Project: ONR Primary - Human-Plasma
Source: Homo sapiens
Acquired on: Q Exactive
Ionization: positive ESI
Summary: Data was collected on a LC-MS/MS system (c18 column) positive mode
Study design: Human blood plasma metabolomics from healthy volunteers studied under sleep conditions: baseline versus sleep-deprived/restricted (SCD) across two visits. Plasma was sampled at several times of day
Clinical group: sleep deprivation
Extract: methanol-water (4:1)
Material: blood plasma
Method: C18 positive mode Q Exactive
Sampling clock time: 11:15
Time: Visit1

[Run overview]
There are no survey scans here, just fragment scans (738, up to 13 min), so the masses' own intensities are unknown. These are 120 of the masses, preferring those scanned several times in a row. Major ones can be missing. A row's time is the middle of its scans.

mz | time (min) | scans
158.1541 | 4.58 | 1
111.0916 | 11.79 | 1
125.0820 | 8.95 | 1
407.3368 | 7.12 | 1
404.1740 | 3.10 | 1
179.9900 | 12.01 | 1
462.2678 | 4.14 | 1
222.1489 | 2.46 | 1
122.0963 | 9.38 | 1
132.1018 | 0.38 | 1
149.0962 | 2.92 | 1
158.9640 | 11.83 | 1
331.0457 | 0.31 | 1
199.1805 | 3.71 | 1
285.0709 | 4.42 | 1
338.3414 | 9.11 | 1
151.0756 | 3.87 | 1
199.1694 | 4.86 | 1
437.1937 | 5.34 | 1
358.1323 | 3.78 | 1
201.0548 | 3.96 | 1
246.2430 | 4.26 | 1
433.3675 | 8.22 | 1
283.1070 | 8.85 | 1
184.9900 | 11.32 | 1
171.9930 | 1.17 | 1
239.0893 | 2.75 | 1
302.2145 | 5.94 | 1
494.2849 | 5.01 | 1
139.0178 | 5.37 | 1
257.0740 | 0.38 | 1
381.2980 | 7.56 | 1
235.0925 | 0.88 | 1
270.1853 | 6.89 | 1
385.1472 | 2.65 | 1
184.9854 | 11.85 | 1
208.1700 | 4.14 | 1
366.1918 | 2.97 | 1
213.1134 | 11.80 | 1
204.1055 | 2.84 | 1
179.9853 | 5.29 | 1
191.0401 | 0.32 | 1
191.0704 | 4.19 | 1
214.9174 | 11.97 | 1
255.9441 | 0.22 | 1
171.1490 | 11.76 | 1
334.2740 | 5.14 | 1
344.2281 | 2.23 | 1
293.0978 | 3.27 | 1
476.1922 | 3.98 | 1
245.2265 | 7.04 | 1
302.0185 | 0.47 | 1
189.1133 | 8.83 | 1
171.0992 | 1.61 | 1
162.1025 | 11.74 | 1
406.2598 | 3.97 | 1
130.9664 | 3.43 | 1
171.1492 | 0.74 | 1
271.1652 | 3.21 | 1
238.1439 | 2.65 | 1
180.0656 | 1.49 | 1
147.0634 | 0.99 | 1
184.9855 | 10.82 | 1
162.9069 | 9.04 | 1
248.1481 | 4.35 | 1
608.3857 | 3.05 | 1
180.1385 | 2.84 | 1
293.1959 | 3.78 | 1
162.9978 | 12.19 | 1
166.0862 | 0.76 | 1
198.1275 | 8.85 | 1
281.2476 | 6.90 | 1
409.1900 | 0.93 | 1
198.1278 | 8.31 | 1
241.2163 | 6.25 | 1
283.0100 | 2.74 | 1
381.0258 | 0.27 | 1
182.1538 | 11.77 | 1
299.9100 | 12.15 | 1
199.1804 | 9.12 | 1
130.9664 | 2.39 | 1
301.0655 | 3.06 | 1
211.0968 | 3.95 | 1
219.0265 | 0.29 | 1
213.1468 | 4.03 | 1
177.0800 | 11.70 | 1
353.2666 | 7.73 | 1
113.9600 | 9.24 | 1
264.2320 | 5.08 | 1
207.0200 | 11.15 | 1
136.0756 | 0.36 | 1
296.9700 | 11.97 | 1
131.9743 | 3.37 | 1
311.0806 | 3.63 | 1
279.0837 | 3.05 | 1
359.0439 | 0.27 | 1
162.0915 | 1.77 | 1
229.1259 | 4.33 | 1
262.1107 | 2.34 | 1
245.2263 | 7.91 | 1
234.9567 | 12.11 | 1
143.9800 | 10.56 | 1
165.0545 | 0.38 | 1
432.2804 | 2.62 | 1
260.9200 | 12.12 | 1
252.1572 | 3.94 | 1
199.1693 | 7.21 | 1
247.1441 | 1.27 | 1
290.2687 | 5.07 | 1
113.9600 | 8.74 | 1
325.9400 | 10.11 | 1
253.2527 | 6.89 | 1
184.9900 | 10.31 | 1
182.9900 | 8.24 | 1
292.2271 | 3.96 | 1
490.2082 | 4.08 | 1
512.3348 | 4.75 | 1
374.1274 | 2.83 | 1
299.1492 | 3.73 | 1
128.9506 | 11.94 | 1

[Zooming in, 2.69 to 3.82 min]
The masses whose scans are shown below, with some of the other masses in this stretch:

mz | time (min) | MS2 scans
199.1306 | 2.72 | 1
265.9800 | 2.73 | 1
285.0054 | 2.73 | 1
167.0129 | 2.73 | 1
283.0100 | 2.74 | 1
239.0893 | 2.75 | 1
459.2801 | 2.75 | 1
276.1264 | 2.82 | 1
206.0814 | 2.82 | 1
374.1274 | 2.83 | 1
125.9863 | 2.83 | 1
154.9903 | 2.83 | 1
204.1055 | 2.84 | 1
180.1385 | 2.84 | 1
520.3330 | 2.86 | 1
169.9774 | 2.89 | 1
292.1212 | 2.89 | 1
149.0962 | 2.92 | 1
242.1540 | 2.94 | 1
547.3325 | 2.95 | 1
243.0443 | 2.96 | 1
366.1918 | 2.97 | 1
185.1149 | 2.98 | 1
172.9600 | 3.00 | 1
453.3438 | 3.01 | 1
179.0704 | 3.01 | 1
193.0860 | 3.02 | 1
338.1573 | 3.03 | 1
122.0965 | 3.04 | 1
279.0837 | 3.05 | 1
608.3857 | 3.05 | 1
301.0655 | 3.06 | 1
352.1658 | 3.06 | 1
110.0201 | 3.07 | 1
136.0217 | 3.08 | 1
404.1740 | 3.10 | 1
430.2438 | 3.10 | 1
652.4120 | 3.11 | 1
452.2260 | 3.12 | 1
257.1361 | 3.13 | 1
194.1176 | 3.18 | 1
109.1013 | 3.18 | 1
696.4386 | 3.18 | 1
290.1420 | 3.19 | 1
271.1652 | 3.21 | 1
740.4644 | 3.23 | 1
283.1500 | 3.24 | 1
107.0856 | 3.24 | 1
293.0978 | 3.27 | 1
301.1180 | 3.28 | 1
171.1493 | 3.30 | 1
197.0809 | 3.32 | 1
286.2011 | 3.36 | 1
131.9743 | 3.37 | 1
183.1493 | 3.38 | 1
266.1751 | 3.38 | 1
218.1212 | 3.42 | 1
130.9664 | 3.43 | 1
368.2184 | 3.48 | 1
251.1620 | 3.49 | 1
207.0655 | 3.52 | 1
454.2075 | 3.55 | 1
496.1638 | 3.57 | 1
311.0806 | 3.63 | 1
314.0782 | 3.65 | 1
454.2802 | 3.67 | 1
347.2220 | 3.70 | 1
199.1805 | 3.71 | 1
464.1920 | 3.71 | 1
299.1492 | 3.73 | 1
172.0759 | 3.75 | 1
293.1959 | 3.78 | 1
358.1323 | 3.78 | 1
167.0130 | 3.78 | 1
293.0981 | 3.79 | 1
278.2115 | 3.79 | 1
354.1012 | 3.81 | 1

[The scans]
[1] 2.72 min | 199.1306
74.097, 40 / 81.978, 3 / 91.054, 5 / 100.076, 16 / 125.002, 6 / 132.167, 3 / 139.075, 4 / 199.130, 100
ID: Ion formula probably C14H16N+. The selected precursor is its M+1 isotope peak.

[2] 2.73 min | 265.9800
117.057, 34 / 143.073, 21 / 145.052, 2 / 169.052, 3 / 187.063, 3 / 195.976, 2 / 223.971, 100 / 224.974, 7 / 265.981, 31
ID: C11H9BrNO2+; most likely C11H8BrNO2 as [M+H]+. No structure assigned. (p = 0.73).
Assigned peaks:
- 265.981 C11H9BrNO2+ (precursor)
- 223.971 C9H7BrNO+ (C2H2O lost)
- 143.073 C10H9N+•
- 117.057 C8H7N+•

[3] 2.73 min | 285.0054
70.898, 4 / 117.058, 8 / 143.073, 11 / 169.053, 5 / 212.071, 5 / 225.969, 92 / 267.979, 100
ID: Ion formula probably C11H12BrN2O2+. The selected precursor is its M+2 isotope peak.

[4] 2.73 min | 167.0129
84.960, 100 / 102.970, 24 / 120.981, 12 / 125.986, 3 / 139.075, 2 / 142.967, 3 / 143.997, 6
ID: Likely inorganic or metal-containing ion. (p = 0.80)

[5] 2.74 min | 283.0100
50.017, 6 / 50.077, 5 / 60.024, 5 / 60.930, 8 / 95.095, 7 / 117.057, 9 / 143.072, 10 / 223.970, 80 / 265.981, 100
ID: Ion formula probably C11H12BrN2O2+. (p = 0.80).
Assigned peaks:
- 265.981 C11H9BrNO2+ (NH3 lost)
- 223.970 C9H7BrNO+ (C2H5NO lost)

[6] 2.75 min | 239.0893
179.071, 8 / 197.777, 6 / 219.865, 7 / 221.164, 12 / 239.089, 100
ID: Composition C10H16NaO5+; not identified further. This ion alone may not settle the call.

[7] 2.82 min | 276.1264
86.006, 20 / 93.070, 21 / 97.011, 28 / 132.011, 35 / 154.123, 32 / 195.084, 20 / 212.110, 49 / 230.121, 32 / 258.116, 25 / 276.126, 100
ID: [M+H]+ of C12H21NO4S; best candidate, uncertain: 2-(7-carboxyheptyl)-1,3-thiazolidine-4-carboxylic acid, O=C(O)CCCCCCCC1NC(C(=O)O)CS1. (p = 0.68). Likely class: Carboxylic acids and derivatives.
Assigned peaks:
- 276.126 C12H22NO4S+ (precursor)
- 258.116 C12H20NO3S+ (H2O lost)
- 230.121 C11H20NO2S+ (CH2O2 lost)
- 212.110 C11H18NOS+ (CH2O2 + H2O lost)
- 195.084 C11H15OS+
- 154.123 C9H16NO+ (C3H6O3S lost)
- 132.011 C4H6NO2S+ (C8H16O2 lost)
- 97.011 C5H5S+ (C7H17NO4 lost)
- 93.070 C7H9+ (C5H13NO4S lost)
- 86.006 C3H4NS+ (C9H18O4 lost)
Possible structures for C12H21NO4S [M+H]+ (probability):
- 2-(7-carboxyheptyl)-1,3-thiazolidine-4-carboxylic acid, O=C(O)CCCCCCCC1NC(C(=O)O)CS1: 0.68
- other: 0.32

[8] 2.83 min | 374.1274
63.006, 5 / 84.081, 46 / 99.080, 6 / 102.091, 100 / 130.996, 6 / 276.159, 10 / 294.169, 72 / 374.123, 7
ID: C16H24NO7S+; most likely C16H23NO7S as [M+H]+. No structure assigned. (p = 0.93).
Assigned peaks:
- 374.123 C16H24NO7S+ (precursor)
- 294.169 C16H24NO4+ (SO3 lost)
- 276.159 C16H22NO3+ (H2O4S lost)
- 102.091 C5H12NO+
- 99.080 C6H11O+
- 84.081 C5H10N+
Possible structures for C16H23NO7S [M+H]+ (probability):
- O=C(CCCCc1ccc(O)c(OS(=O)(=O)O)c1)N1CCC(O)CC1: 0.46
- O=C(CCCCc1ccc(O)c(OS(=O)(=O)O)c1)N1CCCC(O)C1 (in silico): 0.03
- other: 0.51

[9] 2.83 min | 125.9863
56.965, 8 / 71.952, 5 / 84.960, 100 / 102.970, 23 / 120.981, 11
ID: Likely calcium adduct ion: CaC3H4NO2+. (p = 0.65)

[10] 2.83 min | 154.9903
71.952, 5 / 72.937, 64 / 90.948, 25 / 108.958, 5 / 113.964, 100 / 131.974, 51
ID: Likely inorganic or metal-containing ion. (p = 0.80)

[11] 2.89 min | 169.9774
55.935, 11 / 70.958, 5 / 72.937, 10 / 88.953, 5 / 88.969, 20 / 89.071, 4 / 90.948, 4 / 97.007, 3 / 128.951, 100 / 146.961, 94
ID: Likely inorganic or metal-containing ion. (p = 0.80)

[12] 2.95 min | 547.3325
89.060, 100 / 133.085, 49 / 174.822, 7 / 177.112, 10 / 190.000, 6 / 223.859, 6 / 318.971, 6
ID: Likely dodecaethylene glycol, OCCOCCOCCOCCOCCOCCOCCOCCOCCOCCOCCOCCO (C24H50O13, [M+H]+). (p = 0.82). Likely class: Organooxygen compounds.
Assigned peaks:
- 177.112 C8H17O4+ from *CCOCCOCCOCCO
- 133.085 C6H13O3+ from *CCOCCOCCO
- 89.060 C4H9O2+ from *CCOCCO
Possible structures for C24H50O13 [M+H]+ (probability):
- dodecaethylene glycol, OCCOCCOCCOCCOCCOCCOCCOCCOCCOCCOCCOCCO: 0.82
- other: 0.18

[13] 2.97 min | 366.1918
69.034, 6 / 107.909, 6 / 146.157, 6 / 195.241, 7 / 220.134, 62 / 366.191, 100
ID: Ion formula probably C19H28NO6+. (p = 0.64).
Assigned peaks:
- 366.191 C19H28NO6+ (precursor)
- 220.134 C13H18NO2+ (C6H10O4 lost)
- 69.034 C4H5O+

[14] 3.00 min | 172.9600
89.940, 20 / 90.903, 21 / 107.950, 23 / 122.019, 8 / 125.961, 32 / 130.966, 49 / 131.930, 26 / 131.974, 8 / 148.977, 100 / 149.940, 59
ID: Likely inorganic or metal-containing ion. (p = 0.80)

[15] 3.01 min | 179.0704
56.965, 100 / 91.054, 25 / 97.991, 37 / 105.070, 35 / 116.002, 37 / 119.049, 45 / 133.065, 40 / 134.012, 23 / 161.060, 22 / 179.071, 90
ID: Composition C10H11O3+; not identified further. Possibly formed in the source.

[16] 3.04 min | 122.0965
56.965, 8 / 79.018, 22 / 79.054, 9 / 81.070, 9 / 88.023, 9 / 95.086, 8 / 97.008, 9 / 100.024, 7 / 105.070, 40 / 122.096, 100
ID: Composition C8H12N+; not identified further. (p = 1.00).
Assigned peaks:
- 122.096 C8H12N+ (precursor)
- 105.070 C8H9+ (NH3 lost)
- 95.086 C7H11+ (HCN lost)
- 81.070 C6H9+ (C2H3N lost)
- 79.054 C6H7+ (C2H5N lost)

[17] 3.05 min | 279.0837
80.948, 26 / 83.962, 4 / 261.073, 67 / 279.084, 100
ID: Composition C12H16NaO6+; not identified further. (p = 0.91).
Assigned peaks:
- 279.084 C12H16NaO6+ (precursor)
- 261.073 C12H14NaO5+ (H2O lost)

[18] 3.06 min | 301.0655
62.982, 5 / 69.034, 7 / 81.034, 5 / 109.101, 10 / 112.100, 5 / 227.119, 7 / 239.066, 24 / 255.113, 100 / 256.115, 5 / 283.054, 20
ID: Losses from the precursor: H2O to 283.054. Fragments with one fitting formula: 69.034 C4H5O+.

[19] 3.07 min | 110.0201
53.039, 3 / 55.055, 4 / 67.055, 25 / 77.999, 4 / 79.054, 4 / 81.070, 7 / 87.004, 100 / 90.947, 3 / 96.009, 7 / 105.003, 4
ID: Not annotated.

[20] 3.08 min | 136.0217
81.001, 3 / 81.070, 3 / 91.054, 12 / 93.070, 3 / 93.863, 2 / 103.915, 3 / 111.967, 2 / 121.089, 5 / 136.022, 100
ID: No annotation.

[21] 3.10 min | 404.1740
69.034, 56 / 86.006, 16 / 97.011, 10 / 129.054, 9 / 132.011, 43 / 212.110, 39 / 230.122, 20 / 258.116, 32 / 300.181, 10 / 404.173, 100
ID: Candidate ion formulas, none certain: C18H30NO7S+, score 0.86. Top candidate: [M+H]+ of C18H29NO7S. Under C18H30NO7S+: fragment formulas: 300.181 C15H26NO5+, 258.116 C12H20NO3S+, 230.122 C11H20NO2S+, 212.110 C11H18NOS+, 132.011 C4H6NO2S+, 129.054 C6H9O3+, 97.011 C5H5S+, 86.006 C3H4NS+, 69.034 C4H5O+. Losses from the precursor: C6H10O4 to 258.116.

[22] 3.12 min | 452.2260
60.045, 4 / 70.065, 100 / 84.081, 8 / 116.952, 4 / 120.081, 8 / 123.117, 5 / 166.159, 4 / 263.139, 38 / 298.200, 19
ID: Likely COC(=O)CCC(=O)OCCN1C(C)(C)CC(OC(=O)CCC(=O)OC)CC1(C)C (C21H35NO8, [M+Na]+). This ion alone may not settle the call. (p = 0.73).
Assigned peaks:
- 298.200 C14H29NNaO4+ (C7H6O4 lost)
- 166.159 C11H20N+
- 123.117 C9H15+
- 120.081 C8H10N+
- 84.081 C5H10N+ tetrahydropyridinium (piperidine type)
- 70.065 C4H8N+
- 60.045 C2H6NO+

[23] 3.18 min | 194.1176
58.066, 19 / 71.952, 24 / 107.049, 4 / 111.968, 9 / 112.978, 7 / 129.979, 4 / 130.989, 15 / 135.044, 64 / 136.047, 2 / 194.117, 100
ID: C11H16NO2+; most likely C11H16NO2 as [M]+. No structure assigned. (p = 0.81).
Assigned peaks:
- 194.117 C11H16NO2+ (precursor)
- 135.044 C8H7O2+ (C3H9N lost)
- 107.049 C7H7O+ (C4H9NO lost)
- 58.066 C3H8N+ (C8H8O2 lost)
Possible structures for C11H16NO2 [M]+ (probability):
- (4-carboxyphenyl)methyl-trimethylazanium, C[N+](C)(C)Cc1ccc(C(=O)O)cc1: 0.48
- (3-carboxyphenyl)methyl-trimethylazanium, C[N+](C)(C)Cc1cccc(C(=O)O)c1: 0.03
- other: 0.49

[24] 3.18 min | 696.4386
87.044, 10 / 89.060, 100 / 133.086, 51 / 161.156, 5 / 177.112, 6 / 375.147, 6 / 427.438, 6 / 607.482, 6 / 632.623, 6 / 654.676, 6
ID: Likely HO-PEG15-OH, OCCOCCOCCOCCOCCOCCOCCOCCOCCOCCOCCOCCOCCOCCOCCO (C30H62O16, [M+NH4]+). (p = 0.87). Likely class: Organooxygen compounds.
Assigned peaks:
- 177.112 C8H17O4+ from *CCOCCOCCOCCO
- 133.086 C6H13O3+ from *CCOCCOCCO
- 89.060 C4H9O2+ from *CCOCCO
- 87.044 C4H7O2+
Possible structures for C30H62O16 [M+NH4]+ (probability):
- HO-PEG15-OH, OCCOCCOCCOCCOCCOCCOCCOCCOCCOCCOCCOCCOCCOCCOCCO: 0.87
- other: 0.13

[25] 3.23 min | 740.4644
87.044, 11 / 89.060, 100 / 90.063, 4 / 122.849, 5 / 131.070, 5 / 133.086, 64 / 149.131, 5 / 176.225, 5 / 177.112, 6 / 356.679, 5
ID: Likely HO-PEG16-OH, OCCOCCOCCOCCOCCOCCOCCOCCOCCOCCOCCOCCOCCOCCOCCOCCO (C32H66O17, [M+NH4]+). (p = 0.83).
Assigned peaks:
- 177.112 C8H17O4+ from *CCOCCOCCOCCO
- 133.086 C6H13O3+ from *CCOCCOCCO
- 131.070 C6H11O3+
- 89.060 C4H9O2+ from *CCOCCO
- 87.044 C4H7O2+
Possible structures for C32H66O17 [M+NH4]+ (probability):
- HO-PEG16-OH, OCCOCCOCCOCCOCCOCCOCCOCCOCCOCCOCCOCCOCCOCCOCCOCCO: 0.83
- other: 0.17

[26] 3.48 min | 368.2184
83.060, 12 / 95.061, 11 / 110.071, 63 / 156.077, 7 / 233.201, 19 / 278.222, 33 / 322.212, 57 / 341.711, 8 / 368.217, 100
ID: C18H30N3O5+; most likely C18H29N3O5 as [M+H]+. No structure assigned. (p = 0.95). Likely class: Carboxylic acids and derivatives.
Assigned peaks:
- 368.217 C18H30N3O5+ (precursor)
- 322.212 C17H28N3O3+ (CH2O2 lost)
- 278.222 C16H28N3O+ (C2H2O4 lost)
- 233.201 C15H25N2+ (C3H5NO5 lost)
- 156.077 C6H10N3O2+
- 110.071 C5H8N3+
- 95.061 C5H7N2+
- 83.060 C4H7N2+
Possible structures for C18H29N3O5 [M+H]+ (probability):
- O=C(O)CCCCCCCCCCC(=O)NC(Cc1cnc[nH]1)C(=O)O (in silico): 0.18
- other: 0.82

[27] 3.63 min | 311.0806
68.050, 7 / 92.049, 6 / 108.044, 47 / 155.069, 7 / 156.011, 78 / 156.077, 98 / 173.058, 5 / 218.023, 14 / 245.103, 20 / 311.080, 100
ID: Sulfadimethoxine, C12H14N4O4S, [M+H]+, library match (level 2). SMILES COc1cc(NS(=O)(=O)c2ccc(N)cc2)nc(OC)n1 Alternative with the same formula: Sulfadoxine (COc1ncnc(NS(=O)(=O)c2ccc(N)cc2)c1OC).
Assigned peaks:
- 311.080 C12H15N4O4S+ (precursor)
- 245.103 C12H13N4O2+ (H2O2S lost)
- 218.023 C6H8N3O4S+ (C6H7N lost)
- 156.077 C6H10N3O2+ (C6H5NO2S lost)
- 156.011 C6H6NO2S+ (C6H9N3O2 lost)
- 108.044 C6H6NO+
- 92.049 C6H6N+

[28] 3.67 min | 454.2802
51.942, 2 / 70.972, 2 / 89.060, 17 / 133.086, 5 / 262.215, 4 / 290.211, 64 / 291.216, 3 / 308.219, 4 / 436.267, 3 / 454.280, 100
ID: Composition C24H40NO7+; not identified further. (p = 0.96).
Assigned peaks:
- 454.280 C24H40NO7+ (precursor)
- 290.211 C18H28NO2+ (C6H12O5 lost)

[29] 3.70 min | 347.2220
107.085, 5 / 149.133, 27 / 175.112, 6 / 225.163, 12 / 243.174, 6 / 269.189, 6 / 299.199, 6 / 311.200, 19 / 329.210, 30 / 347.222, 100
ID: Composition C21H31O4+; not identified further. (p = 1.00). Likely class: Steroids and steroid derivatives.
Assigned peaks:
- 347.222 C21H31O4+ (precursor)
- 329.210 C21H29O3+ (H2O lost)
- 311.200 C21H27O2+ (2 H2O lost)
- 299.199 C20H27O2+ (CH4O2 lost)
- 269.189 C19H25O+ (C2H6O3 lost)
- 243.174 C17H23O+ (C4H8O3 lost)
- 225.163 C17H21+ (C4H10O4 lost)
- 175.112 C12H15O+ (C9H16O3 lost)
- 149.133 C11H17+ (C10H14O4 lost)
- 107.085 C8H11+
Possible structures (probability):
- Tetrahydrocortisone, CC12CCC(O)CC1CCC1C2C(=O)CC2(C)C1CCC2(O)C(=O)CO as [M+H-H2O]+: 0.19
- CC12CCCC=C1CCC1C2C(=O)CC2(C)C1CCC2(O)C(=O)CO as [M+H]+: 0.09
- 21-hydroxy-5beta-pregnane-3,11,20-trione, CC12CC(=O)C3C(CCC4CC(=O)CCC43C)C1CCC2C(=O)CO as [M+H]+: 0.06
- other: 0.66

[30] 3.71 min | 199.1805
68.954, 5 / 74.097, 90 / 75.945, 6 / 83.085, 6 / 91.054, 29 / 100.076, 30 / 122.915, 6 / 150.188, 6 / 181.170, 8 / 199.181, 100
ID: C11H23N2O+; most likely C11H22N2O as [M+H]+. No structure assigned. (p = 0.91). Likely class: Organic carbonic acids and derivatives.
Assigned peaks:
- 199.181 C11H23N2O+ (precursor)
- 181.170 C11H21N2+ (H2O lost)
- 100.076 C5H10NO+ (C6H13N lost)
- 91.054 C7H7+
- 83.085 C6H11+ (C5H12N2O lost)
- 74.097 C4H12N+ (C7H11NO lost)
Possible structures for C11H22N2O [M+H]+ (probability):
- 3-cyclohexyl-1,1-diethylurea, CCN(CC)C(=O)NC1CCCCC1: 0.20
- other: 0.80

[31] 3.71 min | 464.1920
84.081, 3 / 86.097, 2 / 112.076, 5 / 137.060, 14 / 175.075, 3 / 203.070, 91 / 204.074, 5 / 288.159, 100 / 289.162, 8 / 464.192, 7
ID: C23H30NO9+; most likely C23H29NO9 as [M+H]+. No structure assigned. (p = 0.99).
Assigned peaks:
- 464.192 C23H30NO9+ (precursor)
- 288.159 C17H22NO3+ (C6H8O6 lost)
- 203.070 C12H11O3+
- 137.060 C8H9O2+
- 112.076 C6H10NO+
Possible structures for C23H29NO9 [M+H]+ (probability):
- COc1cc(C=CC=CC(=O)N2CCCCC2)ccc1OC1OC(C(=O)O)C(O)C(O)C1O (in silico): 0.21
- COc1ccc(C=CC=CC(=O)N2CCCCC2)cc1OC1OC(C(=O)O)C(O)C(O)C1O (in silico): 0.03
- other: 0.76

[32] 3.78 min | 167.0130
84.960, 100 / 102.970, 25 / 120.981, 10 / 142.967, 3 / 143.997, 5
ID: Likely calcium adduct ion: CaC5H7N2O2+. (p = 0.86)

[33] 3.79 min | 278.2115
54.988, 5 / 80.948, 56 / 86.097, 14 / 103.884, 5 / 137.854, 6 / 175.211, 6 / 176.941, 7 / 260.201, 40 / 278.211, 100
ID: Ion formula probably C17H28NO2+. A better scan would help confirm this.

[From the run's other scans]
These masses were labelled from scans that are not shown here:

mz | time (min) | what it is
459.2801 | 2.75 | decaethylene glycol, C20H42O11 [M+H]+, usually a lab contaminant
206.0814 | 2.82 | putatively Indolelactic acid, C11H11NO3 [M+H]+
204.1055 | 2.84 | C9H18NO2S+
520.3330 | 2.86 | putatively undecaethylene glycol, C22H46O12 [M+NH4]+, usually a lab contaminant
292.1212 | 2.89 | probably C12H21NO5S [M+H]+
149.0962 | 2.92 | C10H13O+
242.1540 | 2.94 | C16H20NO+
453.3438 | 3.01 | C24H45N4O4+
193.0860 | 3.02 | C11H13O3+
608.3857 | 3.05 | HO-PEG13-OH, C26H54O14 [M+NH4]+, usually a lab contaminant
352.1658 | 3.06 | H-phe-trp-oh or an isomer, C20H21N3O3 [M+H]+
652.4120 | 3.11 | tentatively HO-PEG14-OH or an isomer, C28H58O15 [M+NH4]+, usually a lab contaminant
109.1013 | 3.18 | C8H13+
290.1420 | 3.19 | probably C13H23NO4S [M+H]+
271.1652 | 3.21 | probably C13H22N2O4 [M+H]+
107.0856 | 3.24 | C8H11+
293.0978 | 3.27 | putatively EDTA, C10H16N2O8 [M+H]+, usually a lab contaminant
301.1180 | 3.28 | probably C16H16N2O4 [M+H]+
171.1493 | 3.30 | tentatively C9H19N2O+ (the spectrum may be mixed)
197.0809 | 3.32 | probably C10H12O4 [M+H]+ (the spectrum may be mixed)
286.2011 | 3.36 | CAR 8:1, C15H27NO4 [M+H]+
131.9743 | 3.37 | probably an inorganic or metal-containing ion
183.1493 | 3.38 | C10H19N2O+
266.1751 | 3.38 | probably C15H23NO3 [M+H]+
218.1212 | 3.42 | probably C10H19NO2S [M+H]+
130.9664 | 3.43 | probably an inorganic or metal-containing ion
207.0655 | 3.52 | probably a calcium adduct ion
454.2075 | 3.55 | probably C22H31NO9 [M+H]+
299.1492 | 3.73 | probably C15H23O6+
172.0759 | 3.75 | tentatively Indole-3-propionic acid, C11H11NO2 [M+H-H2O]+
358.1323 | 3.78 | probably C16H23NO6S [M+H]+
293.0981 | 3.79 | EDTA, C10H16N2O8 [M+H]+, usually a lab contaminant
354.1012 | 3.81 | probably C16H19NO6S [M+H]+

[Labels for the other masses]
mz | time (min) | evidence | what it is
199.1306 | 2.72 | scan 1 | perhaps an isotope peak of C14H16N+
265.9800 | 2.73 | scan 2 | probably C11H8BrNO2 [M+H]+
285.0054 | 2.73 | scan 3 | perhaps an isotope peak of C11H12BrN2O2+
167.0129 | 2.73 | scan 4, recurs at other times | probably an inorganic or metal-containing ion (perhaps background, or a peak's tail)
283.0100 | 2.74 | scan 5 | tentatively C11H12BrN2O2+
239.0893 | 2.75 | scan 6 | probably C10H16NaO5+
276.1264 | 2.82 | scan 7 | tentatively 2-(7-carboxyheptyl)-1,3-thiazolidine-4-carboxylic acid, C12H21NO4S [M+H]+
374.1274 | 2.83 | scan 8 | probably C16H23NO7S [M+H]+
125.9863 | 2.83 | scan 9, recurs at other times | probably a calcium adduct ion (perhaps background, or a peak's tail)
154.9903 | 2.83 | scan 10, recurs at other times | probably an inorganic or metal-containing ion (perhaps background, or a peak's tail)
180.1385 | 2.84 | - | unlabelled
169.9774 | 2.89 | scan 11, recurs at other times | probably an inorganic or metal-containing ion (perhaps background, or a peak's tail)
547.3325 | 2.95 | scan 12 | likely dodecaethylene glycol, C24H50O13 [M+H]+, usually a lab contaminant
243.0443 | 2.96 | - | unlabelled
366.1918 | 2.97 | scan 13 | tentatively C19H28NO6+
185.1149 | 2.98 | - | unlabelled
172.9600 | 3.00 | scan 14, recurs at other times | probably an inorganic or metal-containing ion (perhaps background, or a peak's tail)
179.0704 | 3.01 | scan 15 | probably C10H11O3+
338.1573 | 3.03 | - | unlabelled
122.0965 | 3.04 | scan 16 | C8H12N+
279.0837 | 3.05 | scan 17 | C12H16NaO6+
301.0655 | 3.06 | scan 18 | unlabelled
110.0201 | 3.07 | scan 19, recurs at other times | unlabelled (perhaps background, or a peak's tail)
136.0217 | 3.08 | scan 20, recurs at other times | unlabelled (perhaps background, or a peak's tail)
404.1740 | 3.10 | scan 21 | unlabelled
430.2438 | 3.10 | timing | probably [M+H]+ of the molecule that gives 452.2260 (C21H35NO8), usually a lab contaminant
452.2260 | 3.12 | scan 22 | likely COC(=O)CCC(=O)OCCN1C(C)(C)CC(OC(=O)CCC(=O)OC)CC1(C)C, C21H35NO8 [M+Na]+, usually a lab contaminant
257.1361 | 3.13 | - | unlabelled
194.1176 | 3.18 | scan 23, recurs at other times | probably C11H16NO2 [M]+ (perhaps background, or a peak's tail)
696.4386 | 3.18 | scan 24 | likely HO-PEG15-OH, C30H62O16 [M+NH4]+, usually a lab contaminant
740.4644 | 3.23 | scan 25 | likely HO-PEG16-OH, C32H66O17 [M+NH4]+, usually a lab contaminant
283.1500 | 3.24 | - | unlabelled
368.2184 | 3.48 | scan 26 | probably C18H29N3O5 [M+H]+
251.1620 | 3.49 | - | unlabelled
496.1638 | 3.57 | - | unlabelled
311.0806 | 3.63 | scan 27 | putatively Sulfadimethoxine or an isomer, C12H14N4O4S [M+H]+, often an added standard
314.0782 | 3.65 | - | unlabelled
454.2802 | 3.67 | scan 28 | C24H40NO7+
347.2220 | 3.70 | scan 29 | C21H31O4+
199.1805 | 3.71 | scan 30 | probably C11H22N2O [M+H]+
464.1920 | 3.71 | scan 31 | probably C23H29NO9 [M+H]+
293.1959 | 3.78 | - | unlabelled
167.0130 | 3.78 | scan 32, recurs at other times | probably a calcium adduct ion (perhaps background, or a peak's tail)
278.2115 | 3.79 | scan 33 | tentatively C17H28NO2+

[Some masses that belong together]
- At 3.12 min, 2 masses probably come from one molecule, likely COC(=O)CCC(=O)OCCN1C(C)(C)CC(OC(=O)CCC(=O)OC)CC1(C)C (C21H35NO8), usually a lab contaminant: 452.2260 [M+Na]+ and 430.2438 [M+H]+.